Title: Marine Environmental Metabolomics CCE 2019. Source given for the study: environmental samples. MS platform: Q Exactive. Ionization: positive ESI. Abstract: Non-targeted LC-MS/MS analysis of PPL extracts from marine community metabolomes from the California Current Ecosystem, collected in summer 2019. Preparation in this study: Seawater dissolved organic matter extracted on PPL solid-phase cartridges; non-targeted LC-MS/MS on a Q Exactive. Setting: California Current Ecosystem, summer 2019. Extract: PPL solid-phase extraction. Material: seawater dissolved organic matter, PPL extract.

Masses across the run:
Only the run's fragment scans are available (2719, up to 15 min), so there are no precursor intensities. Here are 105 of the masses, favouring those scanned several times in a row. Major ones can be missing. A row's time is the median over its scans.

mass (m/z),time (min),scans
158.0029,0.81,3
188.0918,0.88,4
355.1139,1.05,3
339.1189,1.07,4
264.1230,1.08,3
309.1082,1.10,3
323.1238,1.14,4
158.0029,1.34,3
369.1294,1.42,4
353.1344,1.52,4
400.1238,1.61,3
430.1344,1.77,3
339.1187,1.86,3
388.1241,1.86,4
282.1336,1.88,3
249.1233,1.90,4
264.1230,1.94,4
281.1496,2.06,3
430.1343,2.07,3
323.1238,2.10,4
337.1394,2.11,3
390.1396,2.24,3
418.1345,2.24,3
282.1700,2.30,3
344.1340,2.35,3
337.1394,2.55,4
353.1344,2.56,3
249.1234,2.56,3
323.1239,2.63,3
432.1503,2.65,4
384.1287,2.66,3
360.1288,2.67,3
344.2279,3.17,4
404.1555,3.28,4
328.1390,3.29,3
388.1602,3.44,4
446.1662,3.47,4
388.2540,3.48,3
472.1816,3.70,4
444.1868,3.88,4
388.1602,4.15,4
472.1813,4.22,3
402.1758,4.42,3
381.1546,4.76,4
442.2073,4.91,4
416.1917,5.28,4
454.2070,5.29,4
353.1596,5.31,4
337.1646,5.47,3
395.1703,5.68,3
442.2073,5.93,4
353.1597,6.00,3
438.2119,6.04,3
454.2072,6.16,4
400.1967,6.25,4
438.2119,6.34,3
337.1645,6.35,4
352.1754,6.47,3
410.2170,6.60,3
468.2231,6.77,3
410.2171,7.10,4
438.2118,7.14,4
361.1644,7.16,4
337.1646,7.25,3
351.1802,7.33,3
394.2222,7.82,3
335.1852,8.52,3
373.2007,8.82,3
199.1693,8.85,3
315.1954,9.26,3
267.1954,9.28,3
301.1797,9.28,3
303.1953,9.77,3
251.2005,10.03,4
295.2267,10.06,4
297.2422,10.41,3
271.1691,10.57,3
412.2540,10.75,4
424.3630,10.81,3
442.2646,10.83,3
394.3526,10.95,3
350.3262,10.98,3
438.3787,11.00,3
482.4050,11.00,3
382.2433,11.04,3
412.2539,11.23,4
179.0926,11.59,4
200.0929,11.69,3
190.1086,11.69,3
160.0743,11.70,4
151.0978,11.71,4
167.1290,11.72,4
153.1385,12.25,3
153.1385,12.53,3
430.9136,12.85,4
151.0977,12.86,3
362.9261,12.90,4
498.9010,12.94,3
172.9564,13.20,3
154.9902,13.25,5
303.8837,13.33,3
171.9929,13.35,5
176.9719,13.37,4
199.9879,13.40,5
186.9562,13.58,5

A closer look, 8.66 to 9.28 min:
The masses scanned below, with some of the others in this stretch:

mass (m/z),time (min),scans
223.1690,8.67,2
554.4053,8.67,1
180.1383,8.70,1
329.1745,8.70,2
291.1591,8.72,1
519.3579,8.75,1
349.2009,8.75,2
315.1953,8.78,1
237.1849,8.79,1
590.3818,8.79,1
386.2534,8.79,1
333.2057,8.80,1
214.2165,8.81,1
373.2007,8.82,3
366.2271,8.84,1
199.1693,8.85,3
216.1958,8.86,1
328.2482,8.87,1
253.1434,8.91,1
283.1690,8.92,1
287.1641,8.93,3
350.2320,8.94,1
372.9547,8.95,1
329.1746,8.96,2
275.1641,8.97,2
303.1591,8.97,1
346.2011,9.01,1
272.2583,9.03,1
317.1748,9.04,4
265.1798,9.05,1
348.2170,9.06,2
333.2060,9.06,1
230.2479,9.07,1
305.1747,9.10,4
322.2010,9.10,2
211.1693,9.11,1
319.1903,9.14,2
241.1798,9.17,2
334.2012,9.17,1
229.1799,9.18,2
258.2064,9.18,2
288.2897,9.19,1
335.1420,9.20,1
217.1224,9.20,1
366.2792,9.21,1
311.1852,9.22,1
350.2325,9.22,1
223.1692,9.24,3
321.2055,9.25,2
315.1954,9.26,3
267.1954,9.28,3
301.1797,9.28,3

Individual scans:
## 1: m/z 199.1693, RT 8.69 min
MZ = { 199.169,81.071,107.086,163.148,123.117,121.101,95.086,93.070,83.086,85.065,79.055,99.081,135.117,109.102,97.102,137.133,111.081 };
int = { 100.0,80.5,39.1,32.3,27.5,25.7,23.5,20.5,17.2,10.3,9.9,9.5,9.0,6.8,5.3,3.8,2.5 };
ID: Ion formula C12H23O2+; adduct and structure open.
Peak assignments: 79.055 C6H7+; 81.071 C6H9+; 83.086 C6H11+; 85.065 C5H9O+; 93.070 C7H9+; 95.086 C7H11+; 97.102 C7H13+; 99.081 C6H11O+; 107.086 C8H11+; 109.102 C8H13+; 121.101 C9H13+; 123.117 C9H15+; 135.117 C10H15+; 137.133 C10H17+; 163.148 C12H19+; 199.169 precursor

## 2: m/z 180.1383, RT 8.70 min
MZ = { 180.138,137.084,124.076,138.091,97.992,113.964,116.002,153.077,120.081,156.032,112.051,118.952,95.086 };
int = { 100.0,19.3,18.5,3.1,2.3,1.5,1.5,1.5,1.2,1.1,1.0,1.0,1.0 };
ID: Ion formula C11H18NO+; adduct and structure open.
Peak assignments: 95.086 C7H11+; 120.081 C8H10N+; 124.076 C7H10NO+; 137.084 C8H11NO+•; 138.091 C8H12NO+; 180.138 precursor

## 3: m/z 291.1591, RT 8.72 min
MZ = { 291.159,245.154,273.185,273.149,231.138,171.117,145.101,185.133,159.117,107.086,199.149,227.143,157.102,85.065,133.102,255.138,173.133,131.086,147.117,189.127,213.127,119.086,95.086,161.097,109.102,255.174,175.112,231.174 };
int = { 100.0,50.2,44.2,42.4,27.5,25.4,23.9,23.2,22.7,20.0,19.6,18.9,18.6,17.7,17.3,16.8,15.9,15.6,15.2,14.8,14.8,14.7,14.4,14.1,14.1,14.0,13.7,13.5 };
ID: Ion formula C17H23O4+; adduct and structure open.
Peak assignments: 85.065 C5H9O+; 95.086 C7H11+; 107.086 C8H11+; 109.102 C8H13+; 119.086 C9H11+; 131.086 C10H11+; 147.117 C11H15+; 161.097 C11H13O+; 171.117 C13H15+; 173.133 C13H17+; 175.112 C12H15O+; 185.133 C14H17+; 189.127 C13H17O+; 199.149 C15H19+; 227.143 C16H19O+; 231.138 C15H19O2+; 245.154 C16H21O2+; 255.138 C17H19O2+; 273.149 C17H21O3+; 291.159 precursor

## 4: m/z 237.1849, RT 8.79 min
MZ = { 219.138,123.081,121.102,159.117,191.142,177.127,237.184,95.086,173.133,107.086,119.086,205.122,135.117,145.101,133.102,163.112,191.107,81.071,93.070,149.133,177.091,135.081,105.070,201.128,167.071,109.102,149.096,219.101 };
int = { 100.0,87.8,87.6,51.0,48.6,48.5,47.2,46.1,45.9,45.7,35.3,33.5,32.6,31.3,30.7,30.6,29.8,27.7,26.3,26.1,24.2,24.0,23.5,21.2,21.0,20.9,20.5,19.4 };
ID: Ion C15H25O2+, likely [M+H]+ of C15H24O2; structure open.
Peak assignments: 81.071 C6H9+; 93.070 C7H9+; 95.086 C7H11+; 105.070 C8H9+; 107.086 C8H11+; 109.102 C8H13+; 119.086 C9H11+; 121.102 C9H13+; 123.081 C8H11O+; 135.081 C9H11O+; 135.117 C10H15+; 149.096 C10H13O+; 149.133 C11H17+; 163.112 C11H15O+; 173.133 C13H17+; 177.127 C12H17O+; 237.184 precursor

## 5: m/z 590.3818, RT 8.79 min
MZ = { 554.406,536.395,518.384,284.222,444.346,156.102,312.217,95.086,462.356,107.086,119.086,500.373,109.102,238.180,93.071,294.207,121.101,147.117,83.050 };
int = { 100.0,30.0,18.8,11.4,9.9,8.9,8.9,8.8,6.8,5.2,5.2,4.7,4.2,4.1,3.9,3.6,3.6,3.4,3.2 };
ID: Low-mass fragments fit 156.102 C8H14NO2+, 119.086 C9H11+, 107.086 C8H11+, 95.086 C7H11+.

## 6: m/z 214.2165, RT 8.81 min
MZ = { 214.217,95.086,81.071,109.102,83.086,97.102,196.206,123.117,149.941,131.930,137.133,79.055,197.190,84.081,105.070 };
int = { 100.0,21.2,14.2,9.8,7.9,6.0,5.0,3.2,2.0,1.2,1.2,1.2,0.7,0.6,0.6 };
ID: Ion C13H28NO+, likely [M+H]+ of C13H27NO; structure open.
Peak assignments: 79.055 C6H7+; 81.071 C6H9+; 83.086 C6H11+; 95.086 C7H11+; 97.102 C7H13+; 109.102 C8H13+; 137.133 C10H17+; 196.206 C13H26N+; 214.217 precursor
Structure candidates for C13H27NO [M+H]+, most likely first: 2-aminotridec-4-en-1-ol, CCCCCCCCC=CCC(N)CO: 23%; 13-aminotridecan-2-one, CC(=O)CCCCCCCCCCCN: 13%; 11-(oxiran-2-yl)undecan-1-amine, NCCCCCCCCCCCC1CO1: 8%; other: 56%

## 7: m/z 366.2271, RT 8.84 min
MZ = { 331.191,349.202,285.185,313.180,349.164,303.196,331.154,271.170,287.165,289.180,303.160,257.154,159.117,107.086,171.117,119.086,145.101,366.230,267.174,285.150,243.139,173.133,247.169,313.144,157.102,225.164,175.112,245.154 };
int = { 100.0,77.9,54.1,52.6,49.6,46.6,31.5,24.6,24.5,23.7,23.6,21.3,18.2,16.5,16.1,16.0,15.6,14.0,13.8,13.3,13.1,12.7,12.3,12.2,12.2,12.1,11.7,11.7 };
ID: Ion C20H32NO5+, likely [M+NH4]+ of C20H28O5; structure open.
Peak assignments: 107.086 C8H11+; 119.086 C9H11+; 171.117 C13H15+; 173.133 C13H17+; 175.112 C12H15O+; 225.164 C17H21+; 245.154 C16H21O2+; 267.174 C19H23O+; 271.170 C18H23O2+; 285.150 C18H21O3+; 285.185 C19H25O2+; 287.165 C18H23O3+; 303.160 C18H23O4+; 303.196 C19H27O3+; 313.180 C20H25O3+; 331.191 C20H27O4+; 349.202 C20H29O5+; 366.230 precursor

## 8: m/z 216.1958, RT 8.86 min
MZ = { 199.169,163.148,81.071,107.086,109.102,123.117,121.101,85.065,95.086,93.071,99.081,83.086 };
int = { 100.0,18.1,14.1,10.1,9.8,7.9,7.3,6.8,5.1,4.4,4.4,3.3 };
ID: Ion C12H26NO2+, likely [M+NH4]+ of C12H22O2; structure open.
Peak assignments: 81.071 C6H9+; 85.065 C5H9O+; 93.071 C7H9+; 95.086 C7H11+; 99.081 C6H11O+; 107.086 C8H11+; 109.102 C8H13+; 121.101 C9H13+; 123.117 C9H15+; 163.148 C12H19+; 199.169 C12H23O2+

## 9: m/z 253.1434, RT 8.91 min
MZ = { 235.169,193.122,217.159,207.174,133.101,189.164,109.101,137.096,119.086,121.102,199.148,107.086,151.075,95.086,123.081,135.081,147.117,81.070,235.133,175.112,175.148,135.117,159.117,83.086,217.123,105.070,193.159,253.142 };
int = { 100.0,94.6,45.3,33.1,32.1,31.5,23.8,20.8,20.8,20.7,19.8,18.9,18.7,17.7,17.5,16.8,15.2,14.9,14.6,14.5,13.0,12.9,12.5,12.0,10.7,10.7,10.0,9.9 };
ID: Ion formula C14H21O4+; adduct and structure open.
Peak assignments: 81.070 C6H9+; 83.086 C6H11+; 95.086 C7H11+; 105.070 C8H9+; 107.086 C8H11+; 109.101 C8H13+; 119.086 C9H11+; 121.102 C9H13+; 123.081 C8H11O+; 135.081 C9H11O+; 135.117 C10H15+; 137.096 C9H13O+; 147.117 C11H15+; 151.075 C9H11O2+; 175.112 C12H15O+; 175.148 C13H19+; 193.122 C12H17O2+; 217.123 C14H17O2+; 235.133 C14H19O3+; 253.142 precursor

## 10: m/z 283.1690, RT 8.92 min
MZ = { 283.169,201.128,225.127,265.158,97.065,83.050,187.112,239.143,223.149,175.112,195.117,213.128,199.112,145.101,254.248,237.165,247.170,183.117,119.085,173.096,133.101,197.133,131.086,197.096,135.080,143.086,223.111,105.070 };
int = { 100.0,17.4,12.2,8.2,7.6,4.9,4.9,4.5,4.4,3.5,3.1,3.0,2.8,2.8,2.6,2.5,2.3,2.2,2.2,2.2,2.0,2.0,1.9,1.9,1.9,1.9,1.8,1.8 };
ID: Ion formula C19H23O2+; adduct and structure open.
Peak assignments: 83.050 C5H7O+; 97.065 C6H9O+; 105.070 C8H9+; 119.085 C9H11+; 131.086 C10H11+; 135.080 C9H11O+; 143.086 C11H11+; 173.096 C12H13O+; 175.112 C12H15O+; 183.117 C14H15+; 187.112 C13H15O+; 195.117 C15H15+; 197.096 C14H13O+; 197.133 C15H17+; 199.112 C14H15O+; 201.128 C14H17O+; 213.128 C15H17O+; 223.149 C17H19+; 225.127 C16H17O+; 237.165 C18H21+; 283.169 precursor

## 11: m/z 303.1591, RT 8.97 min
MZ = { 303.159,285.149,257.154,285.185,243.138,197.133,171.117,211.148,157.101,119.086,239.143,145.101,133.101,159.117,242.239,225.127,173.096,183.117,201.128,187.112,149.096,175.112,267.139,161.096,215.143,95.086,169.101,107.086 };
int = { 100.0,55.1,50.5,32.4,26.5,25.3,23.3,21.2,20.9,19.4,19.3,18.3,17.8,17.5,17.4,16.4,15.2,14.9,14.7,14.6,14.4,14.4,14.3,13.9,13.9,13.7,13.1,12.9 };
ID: Ion formula C18H23O4+; adduct and structure open.
Peak assignments: 95.086 C7H11+; 107.086 C8H11+; 119.086 C9H11+; 149.096 C10H13O+; 169.101 C13H13+; 171.117 C13H15+; 173.096 C12H13O+; 175.112 C12H15O+; 183.117 C14H15+; 187.112 C13H15O+; 197.133 C15H17+; 201.128 C14H17O+; 211.148 C16H19+; 215.143 C15H19O+; 225.127 C16H17O+; 257.154 C17H21O2+; 267.139 C18H19O2+; 285.149 C18H21O3+; 303.159 precursor

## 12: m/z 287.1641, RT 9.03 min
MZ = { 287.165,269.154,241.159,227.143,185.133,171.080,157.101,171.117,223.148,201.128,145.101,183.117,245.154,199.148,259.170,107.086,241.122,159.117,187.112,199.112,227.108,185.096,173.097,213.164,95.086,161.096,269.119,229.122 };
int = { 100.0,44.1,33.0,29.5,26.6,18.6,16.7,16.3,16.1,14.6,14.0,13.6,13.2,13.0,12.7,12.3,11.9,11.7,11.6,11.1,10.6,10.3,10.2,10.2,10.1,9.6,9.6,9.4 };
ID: Ion formula C18H23O3+; adduct and structure open.
Peak assignments: 95.086 C7H11+; 107.086 C8H11+; 161.096 C11H13O+; 171.080 C12H11O+; 171.117 C13H15+; 173.097 C12H13O+; 183.117 C14H15+; 185.096 C13H13O+; 185.133 C14H17+; 187.112 C13H15O+; 199.112 C14H15O+; 199.148 C15H19+; 201.128 C14H17O+; 223.148 C17H19+; 227.108 C15H15O2+; 227.143 C16H19O+; 241.159 C17H21O+; 245.154 C16H21O2+; 259.170 C17H23O2+; 269.154 C18H21O2+; 287.165 precursor

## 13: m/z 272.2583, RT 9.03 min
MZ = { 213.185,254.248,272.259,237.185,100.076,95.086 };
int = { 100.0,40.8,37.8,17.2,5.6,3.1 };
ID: Ion formula C16H34NO2+; adduct and structure open.
Peak assignments: 100.076 C5H10NO+; 213.185 C13H25O2+; 254.248 C16H32NO+; 272.259 precursor

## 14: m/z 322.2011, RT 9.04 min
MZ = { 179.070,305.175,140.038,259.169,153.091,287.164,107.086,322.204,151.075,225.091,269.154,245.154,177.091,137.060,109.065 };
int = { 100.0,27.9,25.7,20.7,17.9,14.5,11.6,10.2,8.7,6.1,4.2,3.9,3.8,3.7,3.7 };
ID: Ion C18H28NO4+, likely [M+NH4]+ of C18H24O4; structure open.
Peak assignments: 107.086 C8H11+; 151.075 C9H11O2+; 153.091 C9H13O2+; 179.070 C10H11O3+; 259.169 C17H23O2+; 269.154 C18H21O2+; 322.204 precursor

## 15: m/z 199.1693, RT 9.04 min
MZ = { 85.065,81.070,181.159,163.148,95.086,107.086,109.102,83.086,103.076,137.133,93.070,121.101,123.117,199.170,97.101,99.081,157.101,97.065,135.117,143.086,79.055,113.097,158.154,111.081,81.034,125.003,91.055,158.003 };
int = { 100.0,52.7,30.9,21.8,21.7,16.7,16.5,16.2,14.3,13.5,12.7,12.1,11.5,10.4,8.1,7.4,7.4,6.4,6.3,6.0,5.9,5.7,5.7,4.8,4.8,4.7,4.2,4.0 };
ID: Appears at about the same time as scan 8, and together they fit one molecule, C12H22O2, as [M+NH4]+ there and [M+H]+ here. So this ion is probably C12H23O2+.
Peak assignments: 79.055 C6H7+; 81.034 C5H5O+; 81.070 C6H9+; 83.086 C6H11+; 85.065 C5H9O+; 91.055 C7H7+; 93.070 C7H9+; 95.086 C7H11+; 97.065 C6H9O+; 97.101 C7H13+; 99.081 C6H11O+; 103.076 C5H11O2+; 107.086 C8H11+; 109.102 C8H13+; 111.081 C7H11O+; 113.097 C7H13O+; 121.101 C9H13+; 123.117 C9H15+; 135.117 C10H15+; 137.133 C10H17+; 163.148 C12H19+; 181.159 C12H21O+; 199.170 precursor

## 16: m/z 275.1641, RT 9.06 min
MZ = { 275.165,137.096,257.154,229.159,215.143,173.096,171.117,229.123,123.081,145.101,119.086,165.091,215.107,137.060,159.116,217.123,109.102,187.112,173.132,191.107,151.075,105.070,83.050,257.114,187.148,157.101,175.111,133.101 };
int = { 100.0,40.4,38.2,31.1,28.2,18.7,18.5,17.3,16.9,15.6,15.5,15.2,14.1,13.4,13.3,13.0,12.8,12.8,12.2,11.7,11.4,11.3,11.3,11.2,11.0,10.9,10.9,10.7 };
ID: Ion formula C17H23O3+; adduct and structure open.
Peak assignments: 83.050 C5H7O+; 105.070 C8H9+; 109.102 C8H13+; 119.086 C9H11+; 123.081 C8H11O+; 137.060 C8H9O2+; 137.096 C9H13O+; 151.075 C9H11O2+; 165.091 C10H13O2+; 171.117 C13H15+; 173.096 C12H13O+; 173.132 C13H17+; 187.112 C13H15O+; 187.148 C14H19+; 191.107 C12H15O2+; 215.107 C14H15O2+; 215.143 C15H19O+; 217.123 C14H17O2+; 229.123 C15H17O2+; 257.154 C17H21O2+; 275.165 precursor

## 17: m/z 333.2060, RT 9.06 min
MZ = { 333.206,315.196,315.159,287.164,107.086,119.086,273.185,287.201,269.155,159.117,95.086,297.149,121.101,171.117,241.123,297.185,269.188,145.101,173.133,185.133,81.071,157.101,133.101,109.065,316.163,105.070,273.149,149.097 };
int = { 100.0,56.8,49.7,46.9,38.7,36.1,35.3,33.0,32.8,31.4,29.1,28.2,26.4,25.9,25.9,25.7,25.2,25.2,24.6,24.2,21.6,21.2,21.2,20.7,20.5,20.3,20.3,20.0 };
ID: Ion formula C20H29O4+; adduct and structure open.
Peak assignments: 81.071 C6H9+; 95.086 C7H11+; 105.070 C8H9+; 107.086 C8H11+; 109.065 C7H9O+; 119.086 C9H11+; 121.101 C9H13+; 149.097 C10H13O+; 171.117 C13H15+; 173.133 C13H17+; 185.133 C14H17+; 269.155 C18H21O2+; 273.149 C17H21O3+; 273.185 C18H25O2+; 287.164 C18H23O3+; 287.201 C19H27O2+; 297.185 C20H25O2+; 315.196 C20H27O3+; 333.206 precursor

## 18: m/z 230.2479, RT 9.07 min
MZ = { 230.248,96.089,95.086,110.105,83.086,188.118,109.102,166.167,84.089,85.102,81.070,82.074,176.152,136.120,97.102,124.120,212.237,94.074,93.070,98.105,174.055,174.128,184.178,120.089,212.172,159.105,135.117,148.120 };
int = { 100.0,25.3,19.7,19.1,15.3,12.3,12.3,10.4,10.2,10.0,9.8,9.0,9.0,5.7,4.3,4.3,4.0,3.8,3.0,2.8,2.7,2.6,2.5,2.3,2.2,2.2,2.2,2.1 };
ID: Ion formula C14H32NO+; adduct and structure open. A better scan would help confirm this.

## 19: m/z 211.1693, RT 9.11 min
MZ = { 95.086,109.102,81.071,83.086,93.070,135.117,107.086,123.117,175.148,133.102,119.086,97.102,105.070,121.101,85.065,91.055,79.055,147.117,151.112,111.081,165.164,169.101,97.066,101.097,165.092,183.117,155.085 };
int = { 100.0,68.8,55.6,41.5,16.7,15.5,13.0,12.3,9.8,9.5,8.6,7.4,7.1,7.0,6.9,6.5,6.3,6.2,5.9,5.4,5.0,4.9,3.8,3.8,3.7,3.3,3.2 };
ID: Probably FA 13:1;O, C13H24O3, as [M+H-H2O]+.
Peak assignments: 79.055 C6H7+; 81.071 C6H9+; 83.086 C6H11+; 85.065 C5H9O+; 91.055 C7H7+; 93.070 C7H9+; 95.086 C7H11+; 97.102 C7H13+; 105.070 C8H9+; 107.086 C8H11+; 109.102 C8H13+; 111.081 C7H11O+; 121.101 C9H13+; 123.117 C9H15+; 135.117 C10H15+; 147.117 C11H15+; 151.112 C10H15O+; 165.164 C12H21+; 175.148 C13H19+

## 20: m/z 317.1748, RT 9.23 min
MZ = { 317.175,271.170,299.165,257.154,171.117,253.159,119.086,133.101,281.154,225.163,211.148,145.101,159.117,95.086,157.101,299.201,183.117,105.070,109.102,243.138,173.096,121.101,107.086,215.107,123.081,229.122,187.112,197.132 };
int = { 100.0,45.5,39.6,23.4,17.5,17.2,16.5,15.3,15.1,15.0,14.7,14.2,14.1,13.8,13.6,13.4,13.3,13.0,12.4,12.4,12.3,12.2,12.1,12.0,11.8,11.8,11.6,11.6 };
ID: Ion formula C19H25O4+; adduct and structure open.
Peak assignments: 95.086 C7H11+; 105.070 C8H9+; 107.086 C8H11+; 109.102 C8H13+; 119.086 C9H11+; 121.101 C9H13+; 123.081 C8H11O+; 171.117 C13H15+; 173.096 C12H13O+; 183.117 C14H15+; 187.112 C13H15O+; 197.132 C15H17+; 211.148 C16H19+; 215.107 C14H15O2+; 229.122 C15H17O2+; 253.159 C18H21O+; 257.154 C17H21O2+; 271.170 C18H23O2+; 281.154 C19H21O2+; 299.165 C19H23O3+; 317.175 precursor

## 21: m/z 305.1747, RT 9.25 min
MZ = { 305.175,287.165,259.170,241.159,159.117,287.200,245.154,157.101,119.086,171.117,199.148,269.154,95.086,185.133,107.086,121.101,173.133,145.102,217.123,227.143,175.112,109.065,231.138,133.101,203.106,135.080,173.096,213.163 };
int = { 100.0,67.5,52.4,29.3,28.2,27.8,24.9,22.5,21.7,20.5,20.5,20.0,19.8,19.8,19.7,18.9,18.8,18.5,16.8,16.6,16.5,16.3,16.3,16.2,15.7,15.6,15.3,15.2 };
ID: Ion formula C18H25O4+; adduct and structure open.
Peak assignments: 95.086 C7H11+; 107.086 C8H11+; 109.065 C7H9O+; 119.086 C9H11+; 121.101 C9H13+; 135.080 C9H11O+; 171.117 C13H15+; 173.096 C12H13O+; 173.133 C13H17+; 175.112 C12H15O+; 185.133 C14H17+; 199.148 C15H19+; 203.106 C13H15O2+; 217.123 C14H17O2+; 227.143 C16H19O+; 231.138 C15H19O2+; 241.159 C17H21O+; 245.154 C16H21O2+; 259.170 C17H23O2+; 269.154 C18H21O2+; 287.165 C18H23O3+; 305.175 precursor

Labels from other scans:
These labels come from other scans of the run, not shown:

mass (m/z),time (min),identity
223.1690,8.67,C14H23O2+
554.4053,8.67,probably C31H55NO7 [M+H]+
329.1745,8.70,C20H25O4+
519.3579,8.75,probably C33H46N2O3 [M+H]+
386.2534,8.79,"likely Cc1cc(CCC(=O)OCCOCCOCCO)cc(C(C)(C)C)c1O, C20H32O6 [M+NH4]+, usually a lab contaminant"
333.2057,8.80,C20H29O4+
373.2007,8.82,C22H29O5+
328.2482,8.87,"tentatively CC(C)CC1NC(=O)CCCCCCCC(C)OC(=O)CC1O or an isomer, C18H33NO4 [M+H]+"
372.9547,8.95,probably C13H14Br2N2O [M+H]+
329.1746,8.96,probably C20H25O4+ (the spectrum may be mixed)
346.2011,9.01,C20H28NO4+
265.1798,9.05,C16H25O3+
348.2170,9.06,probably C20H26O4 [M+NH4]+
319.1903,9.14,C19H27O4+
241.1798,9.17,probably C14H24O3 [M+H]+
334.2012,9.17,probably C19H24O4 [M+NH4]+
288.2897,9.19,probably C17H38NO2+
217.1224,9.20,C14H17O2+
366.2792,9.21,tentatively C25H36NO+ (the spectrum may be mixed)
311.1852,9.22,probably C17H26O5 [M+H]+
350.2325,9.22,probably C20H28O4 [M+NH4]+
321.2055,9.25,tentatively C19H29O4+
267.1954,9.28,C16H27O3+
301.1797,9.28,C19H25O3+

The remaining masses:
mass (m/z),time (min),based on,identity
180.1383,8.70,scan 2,C11H18NO+
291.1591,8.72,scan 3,C17H23O4+
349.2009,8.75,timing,probably [M+H]+ of the molecule that gives 366.2271 (C20H28O5)
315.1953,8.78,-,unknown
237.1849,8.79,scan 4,probably C15H24O2 [M+H]+
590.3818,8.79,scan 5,unknown
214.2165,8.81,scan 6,probably C13H27NO [M+H]+
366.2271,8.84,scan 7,probably C20H28O5 [M+NH4]+
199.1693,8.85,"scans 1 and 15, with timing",probably [M+H]+ of the molecule that gives 216.1958 (C12H22O2)
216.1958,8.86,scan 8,probably C12H22O2 [M+NH4]+
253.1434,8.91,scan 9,C14H21O4+
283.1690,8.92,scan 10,C19H23O2+
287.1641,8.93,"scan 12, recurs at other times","C18H23O3+ (perhaps background, or a peak's tail)"
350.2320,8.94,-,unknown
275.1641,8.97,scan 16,C17H23O3+
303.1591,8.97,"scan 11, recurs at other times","C18H23O4+ (perhaps background, or a peak's tail)"
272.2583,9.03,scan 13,C16H34NO2+
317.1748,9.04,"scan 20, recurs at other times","C19H25O4+ (perhaps background, or a peak's tail)"
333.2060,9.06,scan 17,C20H29O4+
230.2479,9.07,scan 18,probably C14H32NO+
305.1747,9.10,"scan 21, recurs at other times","C18H25O4+ (perhaps background, or a peak's tail)"
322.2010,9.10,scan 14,probably C18H24O4 [M+NH4]+
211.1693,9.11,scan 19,"likely FA 13:1;O, C13H24O3 [M+H-H2O]+"
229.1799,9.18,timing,probably [M+H]+ of the molecule that gives 211.1693 (likely FA 13:1;O)
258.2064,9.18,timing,probably [M+NH4]+ of the molecule that gives 241.1798 (C14H24O3)
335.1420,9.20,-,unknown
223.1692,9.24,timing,probably [M+H-H2O]+ of the molecule that gives 241.1798 (C14H24O3)
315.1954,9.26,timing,probably [M+H-H2O]+ of the molecule that gives 350.2325 (C20H28O4)

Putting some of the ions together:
- At 8.84 min, 2 masses probably come from one molecule, C20H28O5: 366.2271 [M+NH4]+ and 349.2009 [M+H]+.
- At 8.86 min, 2 masses probably come from one molecule, C12H22O2: 216.1958 [M+NH4]+ and 199.1693 [M+H]+.
- At 9.11 min, 2 masses probably come from one molecule, likely FA 13:1;O (C13H24O3): 211.1693 [M+H-H2O]+ and 229.1799 [M+H]+.
- At 9.17 min, 3 masses probably come from one molecule, C14H24O3: 241.1798 [M+H]+, 258.2064 [M+NH4]+ and 223.1692 [M+H-H2O]+.
- At 9.22 min, 2 masses probably come from one molecule, C20H28O4: 350.2325 [M+NH4]+ and 315.1954 [M+H-H2O]+.